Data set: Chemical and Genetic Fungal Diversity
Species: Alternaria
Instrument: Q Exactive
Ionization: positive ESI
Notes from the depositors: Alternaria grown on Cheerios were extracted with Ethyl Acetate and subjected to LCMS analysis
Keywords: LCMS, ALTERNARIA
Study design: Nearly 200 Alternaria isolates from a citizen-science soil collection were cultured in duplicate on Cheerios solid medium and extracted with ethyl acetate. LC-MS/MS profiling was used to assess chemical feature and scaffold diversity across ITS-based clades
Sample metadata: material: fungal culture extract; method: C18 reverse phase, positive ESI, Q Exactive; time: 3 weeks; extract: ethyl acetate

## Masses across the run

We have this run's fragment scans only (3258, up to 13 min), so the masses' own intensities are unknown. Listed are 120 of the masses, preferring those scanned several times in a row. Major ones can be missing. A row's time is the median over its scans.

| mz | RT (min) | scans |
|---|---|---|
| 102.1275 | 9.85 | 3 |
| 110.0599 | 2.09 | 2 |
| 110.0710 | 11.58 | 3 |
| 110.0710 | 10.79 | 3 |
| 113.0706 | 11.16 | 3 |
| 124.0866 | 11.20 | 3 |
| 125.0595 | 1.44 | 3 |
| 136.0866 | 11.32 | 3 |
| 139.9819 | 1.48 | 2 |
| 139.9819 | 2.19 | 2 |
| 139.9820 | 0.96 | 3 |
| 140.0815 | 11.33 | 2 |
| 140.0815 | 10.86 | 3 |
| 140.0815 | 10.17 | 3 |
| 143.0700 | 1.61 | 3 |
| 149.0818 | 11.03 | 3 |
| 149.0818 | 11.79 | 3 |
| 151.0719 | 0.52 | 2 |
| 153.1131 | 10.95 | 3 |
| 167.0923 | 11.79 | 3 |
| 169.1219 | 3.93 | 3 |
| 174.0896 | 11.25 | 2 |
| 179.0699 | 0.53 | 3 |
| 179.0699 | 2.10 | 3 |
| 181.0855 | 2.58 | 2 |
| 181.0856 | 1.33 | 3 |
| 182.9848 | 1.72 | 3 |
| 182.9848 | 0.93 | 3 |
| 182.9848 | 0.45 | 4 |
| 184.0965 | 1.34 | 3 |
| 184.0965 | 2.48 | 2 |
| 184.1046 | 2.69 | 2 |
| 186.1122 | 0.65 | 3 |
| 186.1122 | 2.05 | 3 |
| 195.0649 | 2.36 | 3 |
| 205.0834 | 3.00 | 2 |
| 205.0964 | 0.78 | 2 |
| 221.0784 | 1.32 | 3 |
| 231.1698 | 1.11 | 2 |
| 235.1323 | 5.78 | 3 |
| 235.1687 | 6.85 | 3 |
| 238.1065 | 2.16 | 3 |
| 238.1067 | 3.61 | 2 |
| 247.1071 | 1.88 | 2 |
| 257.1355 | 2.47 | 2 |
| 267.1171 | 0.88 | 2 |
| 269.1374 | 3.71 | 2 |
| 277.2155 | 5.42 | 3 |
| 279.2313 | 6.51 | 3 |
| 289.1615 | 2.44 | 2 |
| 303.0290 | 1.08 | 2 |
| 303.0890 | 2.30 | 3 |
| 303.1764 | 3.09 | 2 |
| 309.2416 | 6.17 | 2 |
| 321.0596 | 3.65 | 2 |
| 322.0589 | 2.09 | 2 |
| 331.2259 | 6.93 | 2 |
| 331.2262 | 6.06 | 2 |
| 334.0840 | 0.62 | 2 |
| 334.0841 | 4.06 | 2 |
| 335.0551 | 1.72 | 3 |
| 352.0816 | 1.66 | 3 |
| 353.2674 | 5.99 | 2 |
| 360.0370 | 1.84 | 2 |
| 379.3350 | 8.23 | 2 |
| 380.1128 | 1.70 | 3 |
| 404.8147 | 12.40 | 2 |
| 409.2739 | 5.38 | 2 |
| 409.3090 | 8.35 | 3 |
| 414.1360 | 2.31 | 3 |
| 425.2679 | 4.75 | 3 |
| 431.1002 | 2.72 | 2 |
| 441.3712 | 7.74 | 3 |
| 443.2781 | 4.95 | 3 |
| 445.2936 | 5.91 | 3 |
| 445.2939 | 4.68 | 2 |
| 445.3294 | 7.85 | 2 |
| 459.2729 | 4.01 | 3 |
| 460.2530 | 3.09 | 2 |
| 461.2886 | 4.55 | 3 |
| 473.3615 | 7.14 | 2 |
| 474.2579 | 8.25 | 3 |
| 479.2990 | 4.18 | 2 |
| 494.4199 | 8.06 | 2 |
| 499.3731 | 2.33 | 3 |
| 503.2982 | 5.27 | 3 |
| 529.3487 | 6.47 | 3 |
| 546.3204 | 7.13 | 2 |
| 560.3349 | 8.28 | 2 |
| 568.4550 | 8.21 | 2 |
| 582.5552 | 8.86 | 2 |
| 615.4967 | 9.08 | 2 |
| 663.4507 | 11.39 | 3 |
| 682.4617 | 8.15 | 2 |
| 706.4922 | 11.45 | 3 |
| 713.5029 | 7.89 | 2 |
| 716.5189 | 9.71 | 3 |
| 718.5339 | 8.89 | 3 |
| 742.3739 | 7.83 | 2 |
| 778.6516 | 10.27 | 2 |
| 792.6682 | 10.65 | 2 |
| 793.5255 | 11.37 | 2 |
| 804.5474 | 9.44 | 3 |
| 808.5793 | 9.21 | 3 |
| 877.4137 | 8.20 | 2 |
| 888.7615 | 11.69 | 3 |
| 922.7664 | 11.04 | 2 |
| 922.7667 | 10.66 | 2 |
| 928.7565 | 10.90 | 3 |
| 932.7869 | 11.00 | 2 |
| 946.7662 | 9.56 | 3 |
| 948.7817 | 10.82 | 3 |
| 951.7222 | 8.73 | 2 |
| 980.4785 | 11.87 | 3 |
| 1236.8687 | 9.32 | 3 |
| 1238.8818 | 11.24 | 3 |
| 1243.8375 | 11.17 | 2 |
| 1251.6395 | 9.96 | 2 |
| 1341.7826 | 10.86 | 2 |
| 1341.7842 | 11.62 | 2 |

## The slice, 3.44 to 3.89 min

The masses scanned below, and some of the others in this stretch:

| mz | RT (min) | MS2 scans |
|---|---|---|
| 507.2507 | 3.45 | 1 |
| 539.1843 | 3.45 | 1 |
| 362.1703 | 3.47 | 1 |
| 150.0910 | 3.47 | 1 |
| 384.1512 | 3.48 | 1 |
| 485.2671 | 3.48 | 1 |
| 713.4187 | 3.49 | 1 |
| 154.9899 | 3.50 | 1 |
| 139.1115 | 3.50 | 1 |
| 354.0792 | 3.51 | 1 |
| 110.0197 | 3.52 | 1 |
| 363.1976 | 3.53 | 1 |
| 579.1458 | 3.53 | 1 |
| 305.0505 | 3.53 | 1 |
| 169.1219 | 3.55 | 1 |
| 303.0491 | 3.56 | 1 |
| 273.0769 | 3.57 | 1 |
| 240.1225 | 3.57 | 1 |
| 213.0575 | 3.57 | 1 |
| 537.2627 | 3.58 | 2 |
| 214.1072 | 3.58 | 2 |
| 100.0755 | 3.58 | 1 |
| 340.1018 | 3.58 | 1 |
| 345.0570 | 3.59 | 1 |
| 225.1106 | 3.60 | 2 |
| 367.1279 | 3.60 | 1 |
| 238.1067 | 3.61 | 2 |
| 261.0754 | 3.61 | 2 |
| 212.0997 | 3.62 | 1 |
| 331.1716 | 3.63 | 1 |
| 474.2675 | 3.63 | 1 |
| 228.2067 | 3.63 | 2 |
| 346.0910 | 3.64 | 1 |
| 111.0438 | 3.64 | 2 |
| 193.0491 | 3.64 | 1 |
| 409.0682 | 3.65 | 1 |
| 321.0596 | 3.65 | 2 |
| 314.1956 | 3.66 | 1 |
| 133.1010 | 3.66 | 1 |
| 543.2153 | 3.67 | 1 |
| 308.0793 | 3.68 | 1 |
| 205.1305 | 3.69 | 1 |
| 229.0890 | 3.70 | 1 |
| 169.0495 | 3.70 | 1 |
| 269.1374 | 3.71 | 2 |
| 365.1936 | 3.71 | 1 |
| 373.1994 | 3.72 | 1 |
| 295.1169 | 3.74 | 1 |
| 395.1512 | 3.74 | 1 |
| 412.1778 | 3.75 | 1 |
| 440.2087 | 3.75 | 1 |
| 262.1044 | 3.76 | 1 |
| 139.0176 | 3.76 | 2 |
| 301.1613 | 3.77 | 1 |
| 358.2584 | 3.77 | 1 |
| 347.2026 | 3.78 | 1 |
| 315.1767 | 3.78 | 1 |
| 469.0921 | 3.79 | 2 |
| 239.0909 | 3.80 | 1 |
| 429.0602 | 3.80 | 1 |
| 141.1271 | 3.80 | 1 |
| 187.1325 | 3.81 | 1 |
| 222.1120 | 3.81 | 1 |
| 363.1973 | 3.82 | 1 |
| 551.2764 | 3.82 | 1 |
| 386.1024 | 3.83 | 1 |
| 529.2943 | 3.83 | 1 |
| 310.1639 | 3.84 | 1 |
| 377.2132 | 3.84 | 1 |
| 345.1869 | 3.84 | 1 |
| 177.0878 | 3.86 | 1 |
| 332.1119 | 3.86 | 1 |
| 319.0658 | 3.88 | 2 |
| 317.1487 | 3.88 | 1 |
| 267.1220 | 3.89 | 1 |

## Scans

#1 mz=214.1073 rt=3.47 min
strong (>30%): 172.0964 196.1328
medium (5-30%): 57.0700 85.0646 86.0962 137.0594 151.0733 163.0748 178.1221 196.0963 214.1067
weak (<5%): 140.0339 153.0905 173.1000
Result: Ion C10H16NO4+, likely [M+H]+ of C10H15NO4; structure open.
Peaks:
- 57.0700 = C4H9+
- 85.0646 = C5H9O+
- 86.0962 = C5H12N+
- 137.0594 = C8H9O2+ (loss of C2H7NO2)
- 140.0339 = C6H6NO3+ (loss of C4H10O)
- 153.0905 = C9H13O2+ (loss of CH3NO2)
- 172.0964 = C8H14NO3+ (loss of C2H2O)
- 196.0963 = C10H14NO3+ (loss of H2O)
- 214.1067 = C10H16NO4+ precursor

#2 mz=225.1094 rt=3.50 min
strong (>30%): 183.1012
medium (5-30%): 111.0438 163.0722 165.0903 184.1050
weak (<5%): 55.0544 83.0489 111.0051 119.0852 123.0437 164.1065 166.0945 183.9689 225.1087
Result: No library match. Formula candidates: C10H18NaO4+ 0.08.

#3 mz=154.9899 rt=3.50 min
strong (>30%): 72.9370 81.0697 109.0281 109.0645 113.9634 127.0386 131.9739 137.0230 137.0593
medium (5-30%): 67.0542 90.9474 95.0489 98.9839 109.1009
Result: Probably not a sample metabolite as such: iron adduct ion, FeC4H7N2O+.

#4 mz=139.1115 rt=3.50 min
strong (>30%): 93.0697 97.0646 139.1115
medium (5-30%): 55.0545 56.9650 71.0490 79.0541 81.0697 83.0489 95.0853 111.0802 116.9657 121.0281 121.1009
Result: Composition C9H15O+; not identified further.
Peaks:
- 55.0545 = C4H7+ (loss of C5H8O)
- 71.0490 = C4H7O+ (loss of C5H8)
- 79.0541 = C6H7+ (loss of C3H8O)
- 81.0697 = C6H9+ (loss of C3H6O)
- 83.0489 = C5H7O+ (loss of C4H8)
- 93.0697 = C7H9+ (loss of C2H6O)
- 95.0853 = C7H11+ (loss of C2H4O)
- 97.0646 = C6H9O+ (loss of C3H6)
- 111.0802 = C7H11O+ (loss of C2H4)
- 121.1009 = C9H13+ (loss of H2O)
- 139.1115 = C9H15O+ precursor

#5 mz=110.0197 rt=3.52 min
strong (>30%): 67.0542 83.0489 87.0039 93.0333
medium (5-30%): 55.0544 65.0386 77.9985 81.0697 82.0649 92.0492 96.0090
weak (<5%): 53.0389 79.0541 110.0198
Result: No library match. No formula scored well. Low-mass fragments fit 65.0386 C5H5+.

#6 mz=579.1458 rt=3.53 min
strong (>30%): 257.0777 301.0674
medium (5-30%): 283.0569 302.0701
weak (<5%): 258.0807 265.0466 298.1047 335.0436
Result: Composition C28H28NaO12+; not identified further.
Peaks:
- 257.0777 = C13H14NaO4+
- 283.0569 = C14H12NaO5+
- 301.0674 = C14H14NaO6+

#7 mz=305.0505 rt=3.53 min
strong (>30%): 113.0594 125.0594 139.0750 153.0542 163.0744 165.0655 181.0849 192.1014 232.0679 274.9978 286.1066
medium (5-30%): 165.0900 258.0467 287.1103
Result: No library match. No formula scored well. Low-mass fragments fit 113.0594 C6H9O2+.

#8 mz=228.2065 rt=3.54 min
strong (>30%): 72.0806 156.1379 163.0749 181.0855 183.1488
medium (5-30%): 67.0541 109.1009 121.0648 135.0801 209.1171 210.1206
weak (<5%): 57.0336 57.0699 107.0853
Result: Composition C12H26N3O+; not identified further. A better scan would help confirm this.
Peaks:
- 57.0336 = C3H5O+
- 57.0699 = C4H9+
- 67.0541 = C5H7+
- 72.0806 = C4H10N+
- 107.0853 = C8H11+
- 109.1009 = C8H13+
- 121.0648 = C8H9O+
- 156.1379 = C9H18NO+ (loss of C3H8N2)
- 183.1488 = C10H19N2O+ (loss of C2H7N)

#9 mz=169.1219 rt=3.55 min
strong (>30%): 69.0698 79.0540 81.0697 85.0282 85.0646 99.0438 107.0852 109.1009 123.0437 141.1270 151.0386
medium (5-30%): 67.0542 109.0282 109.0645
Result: Ion C10H17O2+, likely [M+H]+ of C10H16O2; structure open.
Peaks:
- 67.0542 = C5H7+
- 69.0698 = C5H9+
- 79.0540 = C6H7+ (loss of C4H10O2)
- 81.0697 = C6H9+ (loss of C4H8O2)
- 85.0282 = C4H5O2+ (loss of C6H12)
- 85.0646 = C5H9O+ (loss of C5H8O)
- 99.0438 = C5H7O2+ (loss of C5H10)
- 107.0852 = C8H11+ (loss of C2H6O2)
- 109.0645 = C7H9O+ (loss of C3H8O)
- 109.1009 = C8H13+ (loss of C2H4O2)
- 141.1270 = C9H17O+ (loss of CO)

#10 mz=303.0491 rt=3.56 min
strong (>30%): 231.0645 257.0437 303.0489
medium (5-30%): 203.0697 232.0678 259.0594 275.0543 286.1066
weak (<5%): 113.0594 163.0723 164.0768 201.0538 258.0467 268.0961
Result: Composition C15H11O7+; not identified further.
Peaks:
- 203.0697 = C12H11O3+ (loss of C3O4)
- 231.0645 = C13H11O4+ (loss of C2O3)
- 257.0437 = C14H9O5+ (loss of CH2O2)
- 259.0594 = C14H11O5+ (loss of CO2)
- 275.0543 = C14H11O6+ (loss of CO)
- 303.0489 = C15H11O7+ precursor

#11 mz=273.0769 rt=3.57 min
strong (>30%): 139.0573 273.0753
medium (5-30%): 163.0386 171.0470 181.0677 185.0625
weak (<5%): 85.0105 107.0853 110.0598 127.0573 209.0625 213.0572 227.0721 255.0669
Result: Ion formula probably C15H13O5+.

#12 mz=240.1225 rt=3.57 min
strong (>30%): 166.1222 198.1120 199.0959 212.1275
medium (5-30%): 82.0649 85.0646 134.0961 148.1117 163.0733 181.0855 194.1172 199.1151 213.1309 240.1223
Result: Composition C12H18NO4+; not identified further.
Peaks:
- 82.0649 = C5H8N+
- 85.0646 = C5H9O+
- 134.0961 = C9H12N+
- 148.1117 = C10H14N+ (loss of C2H4O4)
- 166.1222 = C10H16NO+ (loss of C2H2O3)
- 181.0855 = C10H13O3+ (loss of C2H5NO)
- 194.1172 = C11H16NO2+ (loss of CH2O2)
- 198.1120 = C10H16NO3+ (loss of C2H2O)
- 199.0959 = C10H15O4+ (loss of C2H3N)
- 212.1275 = C11H18NO3+ (loss of CO)
- 240.1223 = C12H18NO4+ precursor

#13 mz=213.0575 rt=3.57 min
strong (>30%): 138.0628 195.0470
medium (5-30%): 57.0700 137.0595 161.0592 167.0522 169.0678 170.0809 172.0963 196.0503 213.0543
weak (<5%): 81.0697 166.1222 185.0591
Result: Ion formula probably C10H13O3S+. Another ion of the same compound would help confirm this.
Peaks:
- 57.0700 = C4H9+
- 81.0697 = C6H9+
- 137.0595 = C8H9O2+ (loss of C2H4OS)
- 161.0592 = C10H9O2+
- 167.0522 = C9H11OS+ (loss of CH2O2)
- 169.0678 = C9H13OS+ (loss of CO2)
- 195.0470 = C10H11O2S+ (loss of H2O)

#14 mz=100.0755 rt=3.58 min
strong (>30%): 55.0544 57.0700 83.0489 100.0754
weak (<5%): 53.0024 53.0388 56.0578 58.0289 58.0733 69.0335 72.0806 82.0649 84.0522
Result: Composition C5H10NO+; not identified further.
Peaks:
- 55.0544 = C4H7+ (loss of CH3NO)
- 57.0700 = C4H9+ (loss of HNCO)
- 72.0806 = C4H10N+ (loss of CO)
- 83.0489 = C5H7O+ (loss of NH3)
- 100.0754 = C5H10NO+ precursor

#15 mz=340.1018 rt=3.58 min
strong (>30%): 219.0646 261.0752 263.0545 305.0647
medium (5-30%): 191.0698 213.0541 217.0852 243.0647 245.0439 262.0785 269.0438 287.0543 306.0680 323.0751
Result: Composition C15H18NO8+; not identified further.
Peaks:
- 191.0698 = C11H11O3+
- 213.0541 = C13H9O3+
- 217.0852 = C13H13O3+
- 219.0646 = C12H11O4+
- 243.0647 = C14H11O4+
- 245.0439 = C13H9O5+
- 261.0752 = C14H13O5+ (loss of CH5NO3)
- 263.0545 = C13H11O6+ (loss of C2H7NO2)
- 269.0438 = C15H9O5+
- 287.0543 = C15H11O6+ (loss of 2 H2O + NH3)
- 305.0647 = C15H13O7+ (loss of H2O + NH3)
- 323.0751 = C15H15O8+ (loss of NH3)

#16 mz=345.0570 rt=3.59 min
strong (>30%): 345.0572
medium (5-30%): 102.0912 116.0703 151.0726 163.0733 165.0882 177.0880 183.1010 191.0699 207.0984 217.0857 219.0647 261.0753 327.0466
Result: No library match. No formula scored well. Mass differences fit H2O to 327.0466. Low-mass fragments fit 116.0703 C5H10NO2+, 102.0912 C5H12NO+.

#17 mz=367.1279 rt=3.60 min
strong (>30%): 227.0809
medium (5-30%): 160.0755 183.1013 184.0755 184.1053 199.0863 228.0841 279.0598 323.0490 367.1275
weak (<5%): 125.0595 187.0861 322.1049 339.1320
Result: Ion C20H19N2O5+, likely [M+H]+ of C20H18N2O5; structure open.
Peaks:
- 160.0755 = C10H10NO+
- 184.0755 = C12H10NO+
- 187.0861 = C11H11N2O+
- 199.0863 = C12H11N2O+
- 227.0809 = C13H11N2O2+
- 339.1320 = C19H19N2O4+ (loss of CO)
- 367.1275 = C20H19N2O5+ precursor
Structure candidates for C20H18N2O5 [M+H]+, most likely first:
- COc1cc(C2Oc3ccc4[nH]cc5c4c3C2C(=O)NCC5)cc(O)c1O (in silico), p=0.12
- something else, p=0.88

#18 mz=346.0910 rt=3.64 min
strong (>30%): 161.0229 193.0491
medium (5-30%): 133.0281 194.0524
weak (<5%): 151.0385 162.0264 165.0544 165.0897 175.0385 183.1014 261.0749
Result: Composition C17H16NO7+; not identified further.
Peaks:
- 133.0281 = C8H5O2+
- 161.0229 = C9H5O3+
- 193.0491 = C10H9O4+

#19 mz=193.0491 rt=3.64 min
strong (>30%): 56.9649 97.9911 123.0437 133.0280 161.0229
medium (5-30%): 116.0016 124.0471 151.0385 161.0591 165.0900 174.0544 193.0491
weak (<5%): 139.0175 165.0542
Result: Composition C10H9O4+; not identified further.
Peaks:
- 123.0437 = C7H7O2+ (loss of C3H2O2)
- 133.0280 = C8H5O2+ (loss of C2H4O2)
- 151.0385 = C8H7O3+ (loss of C2H2O)
- 161.0229 = C9H5O3+ (loss of CH4O)
- 165.0542 = C9H9O3+ (loss of CO)
- 193.0491 = C10H9O4+ precursor

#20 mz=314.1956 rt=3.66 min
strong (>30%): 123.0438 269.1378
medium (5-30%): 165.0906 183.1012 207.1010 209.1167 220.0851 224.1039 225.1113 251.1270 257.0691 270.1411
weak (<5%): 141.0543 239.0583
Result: Composition C16H28NO5+; not identified further.
Peaks:
- 123.0438 = C7H7O2+
- 141.0543 = C7H9O3+
- 165.0906 = C10H13O2+
- 183.1012 = C10H15O3+
- 209.1167 = C12H17O3+
- 225.1113 = C12H17O4+ (loss of C4H11NO)
- 251.1270 = C14H19O4+
- 269.1378 = C14H21O5+ (loss of C2H7N)

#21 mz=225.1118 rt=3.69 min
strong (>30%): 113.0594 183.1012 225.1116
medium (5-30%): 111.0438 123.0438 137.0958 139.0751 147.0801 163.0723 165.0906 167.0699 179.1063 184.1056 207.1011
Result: Composition C12H17O4+; not identified further.
Peaks:
- 111.0438 = C6H7O2+
- 113.0594 = C6H9O2+
- 123.0438 = C7H7O2+
- 137.0958 = C9H13O+ (loss of C3H4O3)
- 139.0751 = C8H11O2+ (loss of C4H6O2)
- 147.0801 = C10H11O+ (loss of C2H6O3)
- 165.0906 = C10H13O2+ (loss of C2H4O2)
- 167.0699 = C9H11O3+ (loss of C3H6O)
- 179.1063 = C11H15O2+ (loss of CH2O2)
- 183.1012 = C10H15O3+ (loss of C2H2O)
- 207.1011 = C12H15O3+ (loss of H2O)
- 225.1116 = C12H17O4+ precursor

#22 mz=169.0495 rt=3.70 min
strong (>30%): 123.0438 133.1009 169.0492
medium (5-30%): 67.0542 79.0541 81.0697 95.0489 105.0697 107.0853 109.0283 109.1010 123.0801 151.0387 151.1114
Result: Ion C8H9O4+, likely [M+H]+ of C8H8O4; structure open.

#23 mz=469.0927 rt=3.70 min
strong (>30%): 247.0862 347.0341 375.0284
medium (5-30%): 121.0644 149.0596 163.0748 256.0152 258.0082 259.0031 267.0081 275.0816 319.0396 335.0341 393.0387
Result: Reads as metal adduct ion.

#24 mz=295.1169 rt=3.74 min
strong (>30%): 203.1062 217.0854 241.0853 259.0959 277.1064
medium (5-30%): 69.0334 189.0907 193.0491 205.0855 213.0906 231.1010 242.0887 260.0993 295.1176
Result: Composition C15H19O6+; not identified further.
Peaks:
- 69.0334 = C4H5O+
- 189.0907 = C12H13O2+
- 193.0491 = C10H9O4+
- 203.1062 = C13H15O2+ (loss of C2H4O4)
- 205.0855 = C12H13O3+ (loss of C3H6O3)
- 213.0906 = C14H13O2+
- 217.0854 = C13H13O3+ (loss of C2H6O3)
- 231.1010 = C14H15O3+ (loss of CH2O2 + H2O)
- 241.0853 = C15H13O3+ (loss of 3 H2O)
- 259.0959 = C15H15O4+ (loss of 2 H2O)
- 277.1064 = C15H17O5+ (loss of H2O)
- 295.1176 = C15H19O6+ precursor

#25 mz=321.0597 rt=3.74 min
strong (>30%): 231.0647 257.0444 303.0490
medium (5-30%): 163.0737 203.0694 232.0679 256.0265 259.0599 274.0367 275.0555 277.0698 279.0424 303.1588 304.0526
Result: Ion C15H13O8+, likely [M+H]+ of C15H12O8; structure open. Likely class: Benzene and substituted derivatives.
Peaks:
- 203.0694 = C12H11O3+
- 231.0647 = C13H11O4+ (loss of C2H2O4)
- 257.0444 = C14H9O5+ (loss of CH2O2 + H2O)
- 259.0599 = C14H11O5+ (loss of CH2O3)
- 277.0698 = C14H13O6+ (loss of CO2)
- 303.0490 = C15H11O7+ (loss of H2O)

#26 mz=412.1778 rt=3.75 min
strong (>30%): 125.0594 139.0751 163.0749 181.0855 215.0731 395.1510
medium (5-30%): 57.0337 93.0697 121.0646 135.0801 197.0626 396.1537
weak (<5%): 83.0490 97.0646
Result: Ion C20H30NO6S+, likely [M+NH4]+ of C20H26O6S; structure open.
Peaks:
- 57.0337 = C3H5O+
- 93.0697 = C7H9+
- 97.0646 = C6H9O+
- 121.0646 = C8H9O+
- 125.0594 = C7H9O2+
- 135.0801 = C9H11O+
- 139.0751 = C8H11O2+
- 163.0749 = C10H11O2+
- 181.0855 = C10H13O3+
- 197.0626 = C10H13O2S+
- 215.0731 = C10H15O3S+
- 395.1510 = C20H27O6S+ (loss of NH3)

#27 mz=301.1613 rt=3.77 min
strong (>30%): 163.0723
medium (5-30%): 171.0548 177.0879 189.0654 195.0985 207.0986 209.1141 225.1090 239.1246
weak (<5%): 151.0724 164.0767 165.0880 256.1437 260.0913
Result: Ion C11H21N6O4+, likely [M+H]+ of C11H20N6O4; structure open.
Peaks:
- 163.0723 = C6H7N6+
- 195.0985 = C7H11N6O+
- 207.0986 = C8H11N6O+
- 209.1141 = C8H13N6O+ (loss of C3H8O3)
- 225.1090 = C8H13N6O2+ (loss of C3H8O2)
- 239.1246 = C9H15N6O2+ (loss of C2H6O2)
Structure candidates, most likely first:
- COCNc1nc(N(CO)COC)nc(N(CO)COC)n1 as [M+H-H2O]+, p=0.18
- COCNc1nc(NC(C)=O)nc(N(COC)COC)n1 as [M+H]+, p=0.07
- COCN(CO)c1nc(NCO)nc(N(COC)COC)n1 as [M+H-H2O]+, p=0.06
- COCNc1nc(N(C)COC)nc(N(C=O)COC)n1 as [M+H]+, p=0.04
- something else, p=0.65

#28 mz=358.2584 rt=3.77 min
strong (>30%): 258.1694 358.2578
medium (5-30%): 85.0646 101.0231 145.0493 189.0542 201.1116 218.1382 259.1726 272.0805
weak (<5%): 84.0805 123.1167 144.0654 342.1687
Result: Ion C19H36NO5+, likely [M+H]+ of C19H35NO5; structure open.
Peaks:
- 84.0805 = C5H10N+
- 85.0646 = C5H9O+
- 101.0231 = C4H5O3+
- 123.1167 = C9H15+
- 144.0654 = C6H10NO3+
- 145.0493 = C6H9O4+
- 201.1116 = C10H17O4+
- 218.1382 = C10H20NO4+
- 258.1694 = C13H24NO4+
- 358.2578 = C19H36NO5+ precursor
Structure candidates for C19H35NO5 [M+H]+, most likely first:
- CCCCOC(=O)CCC(=O)OCCN1C(C)(C)CC(O)CC1(C)C (in silico), p=0.20
- CC(C)COC(=O)CCC(=O)OCCN1C(C)(C)CC(O)CC1(C)C (in silico), p=0.03
- something else, p=0.77

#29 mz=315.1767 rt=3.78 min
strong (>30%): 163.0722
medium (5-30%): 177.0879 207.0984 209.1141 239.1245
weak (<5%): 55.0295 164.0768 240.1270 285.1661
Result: Composition C12H23N6O4+; not identified further. Another ion of the same compound would help confirm this.
Peaks:
- 163.0722 = C6H7N6+
- 209.1141 = C8H13N6O+
- 239.1245 = C9H15N6O2+ (loss of C3H8O2)

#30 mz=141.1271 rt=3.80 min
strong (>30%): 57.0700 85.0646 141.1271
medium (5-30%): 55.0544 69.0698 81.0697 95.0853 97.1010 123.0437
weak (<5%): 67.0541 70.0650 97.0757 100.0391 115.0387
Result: Composition C9H17O+; not identified further.
Peaks:
- 55.0544 = C4H7+ (loss of C5H10O)
- 57.0700 = C4H9+ (loss of C5H8O)
- 67.0541 = C5H7+ (loss of C4H10O)
- 69.0698 = C5H9+ (loss of C4H8O)
- 81.0697 = C6H9+ (loss of C3H8O)
- 85.0646 = C5H9O+ (loss of C4H8)
- 95.0853 = C7H11+ (loss of C2H6O)
- 97.1010 = C7H13+ (loss of C2H4O)
- 141.1271 = C9H17O+ precursor

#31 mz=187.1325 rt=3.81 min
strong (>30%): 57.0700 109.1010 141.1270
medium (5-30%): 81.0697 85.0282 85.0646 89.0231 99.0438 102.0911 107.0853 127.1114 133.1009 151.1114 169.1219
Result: Ion C10H19O3+, likely [M+H]+ of C10H18O3; structure open.
Peaks:
- 57.0700 = C4H9+
- 81.0697 = C6H9+
- 85.0282 = C4H5O2+
- 85.0646 = C5H9O+
- 89.0231 = C3H5O3+ (loss of C7H14)
- 99.0438 = C5H7O2+ (loss of C5H12O)
- 107.0853 = C8H11+
- 109.1010 = C8H13+ (loss of C2H6O3)
- 127.1114 = C8H15O+ (loss of C2H4O2)
- 133.1009 = C10H13+ (loss of 3 H2O)
- 141.1270 = C9H17O+ (loss of CH2O2)
- 151.1114 = C10H15O+ (loss of 2 H2O)
- 169.1219 = C10H17O2+ (loss of H2O)

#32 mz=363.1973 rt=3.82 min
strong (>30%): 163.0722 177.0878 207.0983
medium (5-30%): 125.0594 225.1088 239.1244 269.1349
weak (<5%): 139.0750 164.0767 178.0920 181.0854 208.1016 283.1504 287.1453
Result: Ion C13H27N6O6+, likely [M+H]+ of C13H26N6O6; structure open. Likely class: Organonitrogen compounds.
Peaks:
- 125.0594 = C7H9O2+
- 163.0722 = C6H7N6+
- 177.0878 = C7H9N6+
- 269.1349 = C10H17N6O3+
Structure candidates for C13H26N6O6 [M+H]+, most likely first:
- COCN(CO)c1nc(N(CO)COC)nc(N(COC)COC)n1, p=0.46
- COCN(COC)c1nc(N(CO)CO)nc(N(COC)COC)n1, p=0.23
- something else, p=0.31

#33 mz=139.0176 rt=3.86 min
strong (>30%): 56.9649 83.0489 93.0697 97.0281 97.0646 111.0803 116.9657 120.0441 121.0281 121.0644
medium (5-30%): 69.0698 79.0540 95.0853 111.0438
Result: Probably not a sample metabolite as such: calcium adduct ion, CaC4H7N2O+. A better scan would help confirm this.

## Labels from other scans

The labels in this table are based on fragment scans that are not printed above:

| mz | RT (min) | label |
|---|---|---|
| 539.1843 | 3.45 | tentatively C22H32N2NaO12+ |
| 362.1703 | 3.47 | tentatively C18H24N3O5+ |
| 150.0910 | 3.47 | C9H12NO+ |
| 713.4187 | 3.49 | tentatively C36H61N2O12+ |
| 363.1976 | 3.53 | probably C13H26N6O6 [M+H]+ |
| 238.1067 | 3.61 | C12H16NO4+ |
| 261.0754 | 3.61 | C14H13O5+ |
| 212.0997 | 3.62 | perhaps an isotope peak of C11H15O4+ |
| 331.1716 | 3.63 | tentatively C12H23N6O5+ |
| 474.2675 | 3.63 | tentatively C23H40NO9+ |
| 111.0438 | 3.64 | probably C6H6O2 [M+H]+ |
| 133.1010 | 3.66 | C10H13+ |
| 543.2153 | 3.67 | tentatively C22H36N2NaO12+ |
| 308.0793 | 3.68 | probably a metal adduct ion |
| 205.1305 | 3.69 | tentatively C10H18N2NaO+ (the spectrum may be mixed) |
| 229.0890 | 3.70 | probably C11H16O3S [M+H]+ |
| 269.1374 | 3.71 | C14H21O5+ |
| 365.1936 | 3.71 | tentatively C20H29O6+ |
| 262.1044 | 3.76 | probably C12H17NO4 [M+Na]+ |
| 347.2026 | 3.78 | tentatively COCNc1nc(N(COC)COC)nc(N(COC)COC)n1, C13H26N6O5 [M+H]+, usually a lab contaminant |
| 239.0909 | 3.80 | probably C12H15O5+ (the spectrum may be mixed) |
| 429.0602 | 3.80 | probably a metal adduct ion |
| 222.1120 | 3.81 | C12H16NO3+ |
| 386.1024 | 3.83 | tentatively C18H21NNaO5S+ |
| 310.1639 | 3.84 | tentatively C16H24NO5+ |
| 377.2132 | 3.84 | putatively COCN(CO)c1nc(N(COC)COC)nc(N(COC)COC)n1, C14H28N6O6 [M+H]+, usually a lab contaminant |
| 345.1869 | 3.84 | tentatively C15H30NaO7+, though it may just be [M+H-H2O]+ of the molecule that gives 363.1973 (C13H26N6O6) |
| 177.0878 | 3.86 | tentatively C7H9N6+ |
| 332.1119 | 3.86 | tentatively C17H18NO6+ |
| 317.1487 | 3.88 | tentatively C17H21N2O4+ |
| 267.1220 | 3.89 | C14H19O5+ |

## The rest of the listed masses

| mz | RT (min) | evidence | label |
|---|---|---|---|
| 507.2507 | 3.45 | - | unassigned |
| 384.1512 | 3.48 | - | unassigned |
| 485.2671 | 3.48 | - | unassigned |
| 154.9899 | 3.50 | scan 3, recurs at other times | probably an iron adduct ion (perhaps background, or a peak's tail) |
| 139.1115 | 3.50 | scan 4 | C9H15O+ |
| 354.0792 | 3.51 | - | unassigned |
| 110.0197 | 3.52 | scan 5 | unassigned |
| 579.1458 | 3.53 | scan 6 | C28H28NaO12+ |
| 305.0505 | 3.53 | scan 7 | unassigned |
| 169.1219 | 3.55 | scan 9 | probably C10H16O2 [M+H]+ |
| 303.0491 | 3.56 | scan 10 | C15H11O7+ |
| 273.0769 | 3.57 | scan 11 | tentatively C15H13O5+ |
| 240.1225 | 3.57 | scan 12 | C12H18NO4+ |
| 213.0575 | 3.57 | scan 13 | tentatively C10H13O3S+ |
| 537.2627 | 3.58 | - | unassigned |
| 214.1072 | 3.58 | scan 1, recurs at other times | probably C10H15NO4 [M+H]+ (perhaps background, or a peak's tail) |
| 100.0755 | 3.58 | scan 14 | C5H10NO+ |
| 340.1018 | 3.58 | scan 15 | C15H18NO8+ |
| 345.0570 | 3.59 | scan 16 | unassigned |
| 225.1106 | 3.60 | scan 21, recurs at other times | C12H17O4+ (perhaps background, or a peak's tail) |
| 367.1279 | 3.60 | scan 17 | probably C20H18N2O5 [M+H]+ |
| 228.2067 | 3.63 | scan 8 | probably C12H26N3O+ |
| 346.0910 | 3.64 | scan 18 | C17H16NO7+ |
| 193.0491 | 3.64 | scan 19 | C10H9O4+ |
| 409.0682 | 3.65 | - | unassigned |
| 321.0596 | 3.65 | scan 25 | probably C15H12O8 [M+H]+ |
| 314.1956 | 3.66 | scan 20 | C16H28NO5+ |
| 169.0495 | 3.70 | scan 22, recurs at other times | probably C8H8O4 [M+H]+ (perhaps background, or a peak's tail) |
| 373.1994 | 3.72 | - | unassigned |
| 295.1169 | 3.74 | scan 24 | C15H19O6+ |
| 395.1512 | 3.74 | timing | probably [M+H]+ of the molecule that gives 412.1778 (C20H26O6S) |
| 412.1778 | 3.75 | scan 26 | probably C20H26O6S [M+NH4]+ |
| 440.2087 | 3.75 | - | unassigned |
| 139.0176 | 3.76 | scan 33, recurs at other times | probably a calcium adduct ion (perhaps background, or a peak's tail) |
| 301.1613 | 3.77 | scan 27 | probably C11H20N6O4 [M+H]+ |
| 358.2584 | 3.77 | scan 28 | probably C19H35NO5 [M+H]+ |
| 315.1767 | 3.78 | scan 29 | probably C12H23N6O4+ |
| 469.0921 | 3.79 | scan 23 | probably a metal adduct ion |
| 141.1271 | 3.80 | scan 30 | C9H17O+ |
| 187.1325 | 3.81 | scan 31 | probably C10H18O3 [M+H]+ |
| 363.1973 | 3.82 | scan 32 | probably C13H26N6O6 [M+H]+ |
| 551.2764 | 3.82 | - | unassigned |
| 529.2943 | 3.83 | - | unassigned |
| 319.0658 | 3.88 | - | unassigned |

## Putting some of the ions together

- At 3.75 min, 2 masses probably come from one molecule, C20H26O6S: 412.1778 [M+NH4]+ and 395.1512 [M+H]+.